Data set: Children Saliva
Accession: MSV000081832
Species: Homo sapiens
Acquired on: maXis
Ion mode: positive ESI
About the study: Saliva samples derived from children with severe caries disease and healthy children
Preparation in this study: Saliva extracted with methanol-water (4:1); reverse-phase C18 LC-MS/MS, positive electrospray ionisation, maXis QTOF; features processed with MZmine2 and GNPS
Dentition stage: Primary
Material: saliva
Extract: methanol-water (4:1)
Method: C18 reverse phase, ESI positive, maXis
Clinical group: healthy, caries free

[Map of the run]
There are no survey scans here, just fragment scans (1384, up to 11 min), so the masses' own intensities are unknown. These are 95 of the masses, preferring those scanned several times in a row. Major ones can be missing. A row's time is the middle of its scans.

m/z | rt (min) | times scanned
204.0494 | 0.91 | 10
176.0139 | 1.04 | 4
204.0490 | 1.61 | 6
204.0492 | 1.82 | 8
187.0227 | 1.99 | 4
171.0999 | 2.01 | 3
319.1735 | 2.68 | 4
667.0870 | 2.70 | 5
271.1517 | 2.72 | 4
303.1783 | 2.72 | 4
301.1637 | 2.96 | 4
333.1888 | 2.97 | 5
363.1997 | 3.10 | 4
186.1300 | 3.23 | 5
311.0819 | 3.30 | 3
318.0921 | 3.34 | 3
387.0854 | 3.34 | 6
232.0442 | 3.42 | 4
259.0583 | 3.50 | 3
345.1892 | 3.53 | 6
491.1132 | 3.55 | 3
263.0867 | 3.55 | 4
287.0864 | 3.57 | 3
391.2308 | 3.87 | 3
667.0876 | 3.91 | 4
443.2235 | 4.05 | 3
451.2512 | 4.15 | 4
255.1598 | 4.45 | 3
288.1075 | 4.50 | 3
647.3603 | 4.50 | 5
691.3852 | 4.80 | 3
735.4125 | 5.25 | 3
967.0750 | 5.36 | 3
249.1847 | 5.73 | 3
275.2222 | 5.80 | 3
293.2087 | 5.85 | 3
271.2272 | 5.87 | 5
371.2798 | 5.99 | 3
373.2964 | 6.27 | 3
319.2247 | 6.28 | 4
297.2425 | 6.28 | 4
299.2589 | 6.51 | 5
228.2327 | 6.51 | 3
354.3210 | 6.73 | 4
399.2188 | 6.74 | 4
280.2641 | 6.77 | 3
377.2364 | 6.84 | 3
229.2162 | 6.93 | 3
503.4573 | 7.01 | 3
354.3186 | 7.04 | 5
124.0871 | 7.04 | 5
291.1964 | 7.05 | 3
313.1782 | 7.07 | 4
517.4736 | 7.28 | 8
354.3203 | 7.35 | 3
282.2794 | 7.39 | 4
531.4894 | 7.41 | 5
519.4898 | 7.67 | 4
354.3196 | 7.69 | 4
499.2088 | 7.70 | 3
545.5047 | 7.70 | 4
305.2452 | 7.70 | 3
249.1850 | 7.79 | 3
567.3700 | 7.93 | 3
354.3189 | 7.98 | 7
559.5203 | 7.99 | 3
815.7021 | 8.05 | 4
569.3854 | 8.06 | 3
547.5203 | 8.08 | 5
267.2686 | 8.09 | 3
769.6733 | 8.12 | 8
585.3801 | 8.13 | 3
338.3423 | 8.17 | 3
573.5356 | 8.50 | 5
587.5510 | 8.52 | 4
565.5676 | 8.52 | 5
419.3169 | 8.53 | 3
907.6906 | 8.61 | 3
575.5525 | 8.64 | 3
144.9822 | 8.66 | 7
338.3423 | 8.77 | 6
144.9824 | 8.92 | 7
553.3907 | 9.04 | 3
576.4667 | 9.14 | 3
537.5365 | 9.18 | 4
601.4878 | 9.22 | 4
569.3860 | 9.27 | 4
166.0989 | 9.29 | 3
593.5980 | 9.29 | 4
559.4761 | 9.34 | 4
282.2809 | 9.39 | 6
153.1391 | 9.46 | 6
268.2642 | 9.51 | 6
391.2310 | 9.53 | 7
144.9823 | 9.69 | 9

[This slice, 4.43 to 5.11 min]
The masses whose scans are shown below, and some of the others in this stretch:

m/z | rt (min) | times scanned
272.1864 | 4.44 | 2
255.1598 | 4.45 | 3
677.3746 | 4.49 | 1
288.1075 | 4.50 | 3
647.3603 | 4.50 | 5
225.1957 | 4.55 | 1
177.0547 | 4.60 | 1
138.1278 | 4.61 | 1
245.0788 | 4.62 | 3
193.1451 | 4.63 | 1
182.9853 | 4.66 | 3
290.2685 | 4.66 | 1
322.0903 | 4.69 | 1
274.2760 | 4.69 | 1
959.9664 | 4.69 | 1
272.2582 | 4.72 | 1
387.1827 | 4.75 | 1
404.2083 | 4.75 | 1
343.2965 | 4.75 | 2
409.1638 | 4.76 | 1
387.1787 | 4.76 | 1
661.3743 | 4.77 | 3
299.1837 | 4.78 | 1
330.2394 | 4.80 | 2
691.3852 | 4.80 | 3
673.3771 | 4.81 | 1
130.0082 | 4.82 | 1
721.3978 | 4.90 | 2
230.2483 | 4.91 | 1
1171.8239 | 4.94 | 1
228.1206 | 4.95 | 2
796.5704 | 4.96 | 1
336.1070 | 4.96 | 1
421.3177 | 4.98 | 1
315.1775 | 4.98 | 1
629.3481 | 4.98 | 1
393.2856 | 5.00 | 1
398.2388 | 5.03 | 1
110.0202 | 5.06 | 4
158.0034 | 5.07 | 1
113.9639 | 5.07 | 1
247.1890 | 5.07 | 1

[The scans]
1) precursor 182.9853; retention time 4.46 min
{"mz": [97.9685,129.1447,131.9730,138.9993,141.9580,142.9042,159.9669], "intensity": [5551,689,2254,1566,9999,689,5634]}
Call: Likely inorganic or metal-containing ion.

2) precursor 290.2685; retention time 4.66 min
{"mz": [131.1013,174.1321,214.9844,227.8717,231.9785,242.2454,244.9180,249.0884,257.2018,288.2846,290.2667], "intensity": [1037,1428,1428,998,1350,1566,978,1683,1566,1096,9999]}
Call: Ion formula probably C16H36NO3+. This scan alone may not settle the call.

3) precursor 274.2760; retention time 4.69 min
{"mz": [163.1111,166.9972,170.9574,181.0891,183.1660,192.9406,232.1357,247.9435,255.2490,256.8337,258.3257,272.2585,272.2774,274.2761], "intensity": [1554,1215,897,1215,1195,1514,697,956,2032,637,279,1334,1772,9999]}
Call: Ion formula probably C16H36NO2+. This scan alone may not settle the call.

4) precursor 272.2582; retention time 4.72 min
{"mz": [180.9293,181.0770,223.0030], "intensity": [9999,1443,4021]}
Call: Ion formula C16H34NO2+; adduct and structure open. Some main peaks are unassigned, so the spectrum may be mixed.

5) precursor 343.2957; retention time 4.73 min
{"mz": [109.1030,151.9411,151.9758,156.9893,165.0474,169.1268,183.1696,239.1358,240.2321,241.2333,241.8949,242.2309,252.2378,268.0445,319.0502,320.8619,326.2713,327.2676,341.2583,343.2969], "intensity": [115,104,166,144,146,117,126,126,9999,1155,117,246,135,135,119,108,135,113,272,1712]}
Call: Ion formula C19H39N2O3+; adduct and structure open. This scan alone may not settle the call.
Annotated peaks: 343.2969 = precursor | 240.2321 = C15H30NO+

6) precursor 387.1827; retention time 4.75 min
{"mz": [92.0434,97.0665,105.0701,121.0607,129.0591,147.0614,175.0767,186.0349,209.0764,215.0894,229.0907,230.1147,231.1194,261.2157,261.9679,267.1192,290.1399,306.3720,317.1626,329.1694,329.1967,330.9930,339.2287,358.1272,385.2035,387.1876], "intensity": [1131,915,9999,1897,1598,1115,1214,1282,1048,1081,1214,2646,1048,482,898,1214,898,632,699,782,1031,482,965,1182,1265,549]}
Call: [M+H]+ of C22H26O6; best candidate, uncertain: Cc1ccc(C2OC3COC(c4ccc(C)cc4)OC3C(C(O)CO)O2)cc1.

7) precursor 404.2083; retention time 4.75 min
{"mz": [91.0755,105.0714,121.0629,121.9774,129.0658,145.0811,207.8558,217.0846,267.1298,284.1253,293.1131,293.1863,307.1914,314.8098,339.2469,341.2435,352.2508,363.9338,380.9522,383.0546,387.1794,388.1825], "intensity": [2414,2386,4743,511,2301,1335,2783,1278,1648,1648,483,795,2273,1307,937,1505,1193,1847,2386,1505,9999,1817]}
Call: Appears at about the same time as scan 6, and the two masses fit one molecule, C22H26O6, as [M+H]+ there and [M+NH4]+ here. From this scan alone: Losses from the precursor: NH3 to 387.1794. Fragments with one fitting formula: 91.0755 C4H11O2+.

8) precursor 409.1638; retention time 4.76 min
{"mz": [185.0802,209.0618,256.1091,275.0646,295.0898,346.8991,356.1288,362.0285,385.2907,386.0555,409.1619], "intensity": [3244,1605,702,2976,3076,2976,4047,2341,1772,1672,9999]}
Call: Appears at about the same time as scan 6, and the two masses fit one molecule, C22H26O6, as [M+H]+ there and [M+Na]+ here. So this ion is probably C22H26NaO6+.

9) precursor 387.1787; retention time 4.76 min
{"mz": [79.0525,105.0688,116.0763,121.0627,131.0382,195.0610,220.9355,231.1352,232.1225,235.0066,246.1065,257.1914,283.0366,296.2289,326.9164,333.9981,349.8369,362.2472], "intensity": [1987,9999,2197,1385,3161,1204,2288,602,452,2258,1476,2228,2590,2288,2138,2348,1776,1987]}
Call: Ion formula probably C22H27O6+. This scan alone may not settle the call.

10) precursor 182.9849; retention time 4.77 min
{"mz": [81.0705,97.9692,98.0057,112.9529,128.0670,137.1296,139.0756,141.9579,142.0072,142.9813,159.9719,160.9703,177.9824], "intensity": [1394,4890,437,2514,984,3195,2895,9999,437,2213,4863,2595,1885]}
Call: Likely inorganic or metal-containing ion. This scan alone may not settle the call.

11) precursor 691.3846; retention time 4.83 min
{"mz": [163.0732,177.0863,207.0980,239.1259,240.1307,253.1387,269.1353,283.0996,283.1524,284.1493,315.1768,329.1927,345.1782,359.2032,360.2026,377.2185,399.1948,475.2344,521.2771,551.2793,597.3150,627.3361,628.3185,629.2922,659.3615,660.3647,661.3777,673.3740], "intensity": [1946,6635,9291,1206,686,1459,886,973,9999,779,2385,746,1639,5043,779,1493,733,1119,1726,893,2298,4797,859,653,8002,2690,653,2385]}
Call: C42H51N4O5+; most likely C42H50N4O5 as [M+H]+. No structure assigned. This scan alone may not settle the call.
Annotated peaks: 673.3740 = C42H49N4O4+ | 661.3777 = C41H49N4O4+ | 659.3615 = C41H47N4O4+ | 628.3185 = C40H42N3O4+ | 627.3361 = C40H43N4O3+ | 597.3150 = C36H43N3O5+• | 551.2793 = C36H39O5+ | 399.1948 = C27H27O3+ | 377.2185 = C19H29N4O4+ | 345.1782 = C19H25N2O4+ | 315.1768 = C14H25N3O5+• | 284.1493 = C14H22NO5+ | 207.0980 = C7H15N2O5+ | 177.0863 = C6H13N2O4+ | 163.0732 = C8H9N3O+•
Chance of each structure for C42H50N4O5 [M+H]+: CCC12CC3CC4(CN5CCC67C(=C(C(=O)OC)CC8(CCOC48)C56)Nc4ccccc47)CN4c5ccccc5C5(CCN(CC(O)C1O)C25)C34, p=0.21 | other, p=0.79

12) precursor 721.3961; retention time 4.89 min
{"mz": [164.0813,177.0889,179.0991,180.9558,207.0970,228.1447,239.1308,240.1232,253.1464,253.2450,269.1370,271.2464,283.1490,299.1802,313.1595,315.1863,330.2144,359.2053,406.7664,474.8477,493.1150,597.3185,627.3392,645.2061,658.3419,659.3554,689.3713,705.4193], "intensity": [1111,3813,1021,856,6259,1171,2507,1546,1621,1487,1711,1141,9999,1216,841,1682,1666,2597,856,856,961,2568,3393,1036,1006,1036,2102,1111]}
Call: Ion formula probably C43H53N4O6+.
Annotated peaks: 689.3713 = C42H49N4O5+ | 659.3554 = C41H47N4O4+ | 658.3419 = C42H46N2O5+• | 627.3392 = C38H47N2O6+ | 597.3185 = C38H45O6+ | 315.1863 = C22H23N2+ | 313.1595 = C23H21O+ | 299.1802 = C23H23+ | 283.1490 = C22H19+ | 269.1370 = C14H21O5+ | 253.1464 = C17H19NO+• | 240.1232 = C12H18NO4+ | 239.1308 = C16H17NO+• | 207.0970 = C7H15N2O5+ | 177.0889 = C9H11N3O+• | 164.0813 = C8H10N3O+

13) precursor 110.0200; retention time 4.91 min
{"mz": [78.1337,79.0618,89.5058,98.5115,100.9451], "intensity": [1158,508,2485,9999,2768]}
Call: Likely inorganic or metal-containing ion. This scan alone may not settle the call.

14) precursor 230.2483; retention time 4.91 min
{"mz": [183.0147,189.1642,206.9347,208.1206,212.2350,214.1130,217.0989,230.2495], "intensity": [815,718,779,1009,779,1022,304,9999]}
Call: Ion formula probably C14H32NO+.

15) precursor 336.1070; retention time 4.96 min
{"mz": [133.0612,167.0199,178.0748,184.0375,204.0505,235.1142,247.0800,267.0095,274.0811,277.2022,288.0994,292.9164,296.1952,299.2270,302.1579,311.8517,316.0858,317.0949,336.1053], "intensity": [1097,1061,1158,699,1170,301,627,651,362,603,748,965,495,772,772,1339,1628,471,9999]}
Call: Ion formula probably C12H19KN5O4+. This ion alone may not settle the call.

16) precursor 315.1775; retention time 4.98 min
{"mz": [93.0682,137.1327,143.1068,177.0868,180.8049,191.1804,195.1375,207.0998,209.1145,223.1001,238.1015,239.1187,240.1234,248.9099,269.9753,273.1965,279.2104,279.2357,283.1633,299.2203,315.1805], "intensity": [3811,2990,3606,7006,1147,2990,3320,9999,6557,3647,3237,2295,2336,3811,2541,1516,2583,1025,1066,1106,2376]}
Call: Ion formula probably C12H23N6O4+. This scan alone may not settle the call.
Annotated peaks: 315.1805 = precursor | 209.1145 = C8H13N6O+ | 207.0998 = C10H13N3O2+• | 195.1375 = C10H17N3O+• | 177.0868 = C6H13N2O4+ | 143.1068 = C8H15O2+
Chance of each structure for C12H22N6O4 [M+H]+: COCNc1nc(NCC(C)=O)nc(N(COC)COC)n1, p=0.33 | other, p=0.67

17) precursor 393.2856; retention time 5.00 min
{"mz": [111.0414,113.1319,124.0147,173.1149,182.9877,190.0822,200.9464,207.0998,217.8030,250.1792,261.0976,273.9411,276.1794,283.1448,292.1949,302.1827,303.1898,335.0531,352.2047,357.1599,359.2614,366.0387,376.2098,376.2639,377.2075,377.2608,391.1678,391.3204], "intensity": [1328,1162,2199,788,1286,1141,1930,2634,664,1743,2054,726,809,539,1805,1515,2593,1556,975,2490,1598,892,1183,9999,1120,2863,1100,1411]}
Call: Ion formula C21H37N4O3+; adduct and structure open. This scan alone may not settle the call. Some main peaks are unassigned, so the spectrum may be mixed.

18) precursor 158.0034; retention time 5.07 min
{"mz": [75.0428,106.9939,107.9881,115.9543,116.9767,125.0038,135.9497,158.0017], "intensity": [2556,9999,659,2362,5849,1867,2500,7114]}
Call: Likely inorganic or metal-containing ion. This scan alone may not settle the call.

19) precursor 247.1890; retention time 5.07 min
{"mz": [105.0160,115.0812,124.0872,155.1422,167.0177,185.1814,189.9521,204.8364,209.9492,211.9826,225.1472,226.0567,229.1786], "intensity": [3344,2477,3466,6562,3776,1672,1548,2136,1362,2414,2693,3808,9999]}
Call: Tentatively the lipid MG 10:0 (C13H26O4, [M+H]+).

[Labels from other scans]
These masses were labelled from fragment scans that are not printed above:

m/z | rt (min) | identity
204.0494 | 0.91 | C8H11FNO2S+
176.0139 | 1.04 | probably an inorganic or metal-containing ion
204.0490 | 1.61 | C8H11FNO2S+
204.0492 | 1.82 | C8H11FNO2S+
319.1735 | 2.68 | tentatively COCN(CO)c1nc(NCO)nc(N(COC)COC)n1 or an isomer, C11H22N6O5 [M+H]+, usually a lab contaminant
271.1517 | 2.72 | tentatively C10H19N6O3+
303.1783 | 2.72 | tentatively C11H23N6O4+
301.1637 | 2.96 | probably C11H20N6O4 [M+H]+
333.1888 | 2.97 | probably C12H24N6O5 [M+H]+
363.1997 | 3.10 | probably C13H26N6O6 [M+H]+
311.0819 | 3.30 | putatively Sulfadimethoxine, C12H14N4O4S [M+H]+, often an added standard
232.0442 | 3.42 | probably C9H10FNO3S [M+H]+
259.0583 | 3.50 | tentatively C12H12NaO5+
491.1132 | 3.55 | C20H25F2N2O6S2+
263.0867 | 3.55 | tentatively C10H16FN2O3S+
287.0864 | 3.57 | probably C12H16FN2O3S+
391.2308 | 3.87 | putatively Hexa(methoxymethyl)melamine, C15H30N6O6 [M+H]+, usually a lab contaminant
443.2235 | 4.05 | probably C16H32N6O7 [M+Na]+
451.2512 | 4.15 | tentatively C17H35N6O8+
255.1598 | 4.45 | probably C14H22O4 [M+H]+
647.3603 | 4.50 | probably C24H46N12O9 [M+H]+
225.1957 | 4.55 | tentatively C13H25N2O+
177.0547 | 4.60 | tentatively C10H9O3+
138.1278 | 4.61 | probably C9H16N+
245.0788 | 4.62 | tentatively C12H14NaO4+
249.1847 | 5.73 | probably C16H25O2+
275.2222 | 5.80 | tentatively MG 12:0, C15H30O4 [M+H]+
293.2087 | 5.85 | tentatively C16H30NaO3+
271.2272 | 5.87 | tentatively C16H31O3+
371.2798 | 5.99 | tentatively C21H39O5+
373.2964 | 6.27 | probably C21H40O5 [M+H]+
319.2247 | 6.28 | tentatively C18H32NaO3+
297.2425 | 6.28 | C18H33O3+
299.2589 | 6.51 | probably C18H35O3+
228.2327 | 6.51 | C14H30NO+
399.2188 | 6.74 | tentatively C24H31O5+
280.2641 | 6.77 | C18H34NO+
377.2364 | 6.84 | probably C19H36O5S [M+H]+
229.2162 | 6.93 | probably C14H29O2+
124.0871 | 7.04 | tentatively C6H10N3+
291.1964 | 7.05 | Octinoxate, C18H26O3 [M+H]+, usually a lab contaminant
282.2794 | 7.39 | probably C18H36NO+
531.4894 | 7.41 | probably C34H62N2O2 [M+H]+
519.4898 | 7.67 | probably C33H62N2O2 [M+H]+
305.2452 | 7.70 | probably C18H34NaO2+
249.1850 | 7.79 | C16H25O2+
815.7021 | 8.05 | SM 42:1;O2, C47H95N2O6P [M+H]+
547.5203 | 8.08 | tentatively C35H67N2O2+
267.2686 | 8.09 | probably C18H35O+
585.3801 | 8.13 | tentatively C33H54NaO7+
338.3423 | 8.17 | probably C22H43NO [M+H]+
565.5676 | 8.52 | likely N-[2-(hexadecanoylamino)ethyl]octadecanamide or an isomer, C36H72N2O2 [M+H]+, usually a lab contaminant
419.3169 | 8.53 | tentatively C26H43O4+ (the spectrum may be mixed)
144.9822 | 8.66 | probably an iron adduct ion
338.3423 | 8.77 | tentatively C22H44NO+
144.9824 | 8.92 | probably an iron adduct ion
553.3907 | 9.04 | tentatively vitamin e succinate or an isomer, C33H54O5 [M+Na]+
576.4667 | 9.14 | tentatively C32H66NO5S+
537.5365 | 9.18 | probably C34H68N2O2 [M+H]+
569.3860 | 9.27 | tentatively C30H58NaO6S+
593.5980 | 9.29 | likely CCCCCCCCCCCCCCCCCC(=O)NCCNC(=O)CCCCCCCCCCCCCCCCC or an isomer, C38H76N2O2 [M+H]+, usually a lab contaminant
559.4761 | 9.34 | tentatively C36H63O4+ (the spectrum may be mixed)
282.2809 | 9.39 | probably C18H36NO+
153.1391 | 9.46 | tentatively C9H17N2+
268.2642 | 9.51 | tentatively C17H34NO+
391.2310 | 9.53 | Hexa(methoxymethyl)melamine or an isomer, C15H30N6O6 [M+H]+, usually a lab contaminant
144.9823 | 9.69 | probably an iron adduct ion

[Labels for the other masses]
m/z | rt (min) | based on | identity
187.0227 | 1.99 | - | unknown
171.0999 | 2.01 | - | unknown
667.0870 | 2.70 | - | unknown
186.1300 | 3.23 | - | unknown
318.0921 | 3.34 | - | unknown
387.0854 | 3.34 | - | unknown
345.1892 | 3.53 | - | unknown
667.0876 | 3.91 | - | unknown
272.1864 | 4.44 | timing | probably [M+NH4]+ of the molecule that gives 255.1598 (C14H22O4)
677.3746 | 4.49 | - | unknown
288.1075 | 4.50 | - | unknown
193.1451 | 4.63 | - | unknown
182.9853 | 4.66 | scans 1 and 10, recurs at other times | probably an inorganic or metal-containing ion (perhaps background, or a peak's tail)
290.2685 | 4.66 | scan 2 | tentatively C16H36NO3+
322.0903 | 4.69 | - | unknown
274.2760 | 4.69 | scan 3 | tentatively C16H36NO2+
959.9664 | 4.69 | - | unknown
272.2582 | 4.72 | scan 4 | probably C16H34NO2+ (the spectrum may be mixed)
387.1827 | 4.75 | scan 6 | tentatively Cc1ccc(C2OC3COC(c4ccc(C)cc4)OC3C(C(O)CO)O2)cc1, C22H26O6 [M+H]+
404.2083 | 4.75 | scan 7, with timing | probably [M+NH4]+ of the molecule that gives 387.1827 (C22H26O6)
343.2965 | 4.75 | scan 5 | probably C19H39N2O3+
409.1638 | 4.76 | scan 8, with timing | probably [M+Na]+ of the molecule that gives 387.1827 (C22H26O6)
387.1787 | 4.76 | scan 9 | tentatively C22H27O6+
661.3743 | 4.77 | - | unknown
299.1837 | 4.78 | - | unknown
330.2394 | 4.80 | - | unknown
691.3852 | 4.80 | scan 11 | probably C42H50N4O5 [M+H]+
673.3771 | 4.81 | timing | probably [M+H-H2O]+ of the molecule that gives 691.3852 (C42H50N4O5)
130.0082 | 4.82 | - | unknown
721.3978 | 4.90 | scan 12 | tentatively C43H53N4O6+
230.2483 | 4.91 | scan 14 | tentatively C14H32NO+
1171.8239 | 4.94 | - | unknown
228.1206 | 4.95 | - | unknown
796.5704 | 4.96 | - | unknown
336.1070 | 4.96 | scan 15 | tentatively C12H19KN5O4+
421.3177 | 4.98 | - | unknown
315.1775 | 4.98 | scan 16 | tentatively C12H23N6O4+
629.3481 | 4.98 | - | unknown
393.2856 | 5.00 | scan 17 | probably C21H37N4O3+ (the spectrum may be mixed)
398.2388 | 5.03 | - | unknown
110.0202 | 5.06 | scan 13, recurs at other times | probably an inorganic or metal-containing ion (perhaps background, or a peak's tail)
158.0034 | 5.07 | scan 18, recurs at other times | probably an inorganic or metal-containing ion (perhaps background, or a peak's tail)
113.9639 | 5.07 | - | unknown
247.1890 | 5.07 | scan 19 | tentatively MG 10:0, C13H26O4 [M+H]+
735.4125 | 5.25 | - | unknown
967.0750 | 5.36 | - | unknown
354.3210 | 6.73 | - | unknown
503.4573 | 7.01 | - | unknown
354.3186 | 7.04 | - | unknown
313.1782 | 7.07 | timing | probably [M+Na]+ of the molecule that gives 291.1964 (Octinoxate), usually a lab contaminant
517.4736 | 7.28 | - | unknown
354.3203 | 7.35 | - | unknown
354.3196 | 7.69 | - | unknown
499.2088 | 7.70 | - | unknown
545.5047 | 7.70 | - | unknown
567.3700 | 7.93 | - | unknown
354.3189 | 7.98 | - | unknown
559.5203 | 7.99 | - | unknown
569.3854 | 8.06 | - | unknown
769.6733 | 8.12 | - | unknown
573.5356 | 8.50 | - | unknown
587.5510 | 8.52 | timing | probably [M+Na]+ of the molecule that gives 565.5676 (likely N-[2-(hexadecanoylamino)ethyl]octadecanamide or an isomer), usually a lab contaminant
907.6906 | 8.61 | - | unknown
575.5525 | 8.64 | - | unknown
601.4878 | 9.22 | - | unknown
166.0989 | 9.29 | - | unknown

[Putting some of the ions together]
- At 4.45 min, 2 masses probably come from one molecule, C14H22O4: 255.1598 [M+H]+ and 272.1864 [M+NH4]+.
- At 4.75 min, 3 masses probably come from one molecule, tentatively Cc1ccc(C2OC3COC(c4ccc(C)cc4)OC3C(C(O)CO)O2)cc1 (C22H26O6): 387.1827 [M+H]+, 409.1638 [M+Na]+ and 404.2083 [M+NH4]+.
- At 4.80 min, 2 masses probably come from one molecule, C42H50N4O5: 691.3852 [M+H]+ and 673.3771 [M+H-H2O]+.
- At 7.05 min, 2 masses probably come from one molecule, Octinoxate (C18H26O3), usually a lab contaminant: 291.1964 [M+H]+ and 313.1782 [M+Na]+.
- At 8.52 min, 2 masses probably come from one molecule, likely N-[2-(hexadecanoylamino)ethyl]octadecanamide or an isomer (C36H72N2O2), usually a lab contaminant: 565.5676 [M+H]+ and 587.5510 [M+Na]+.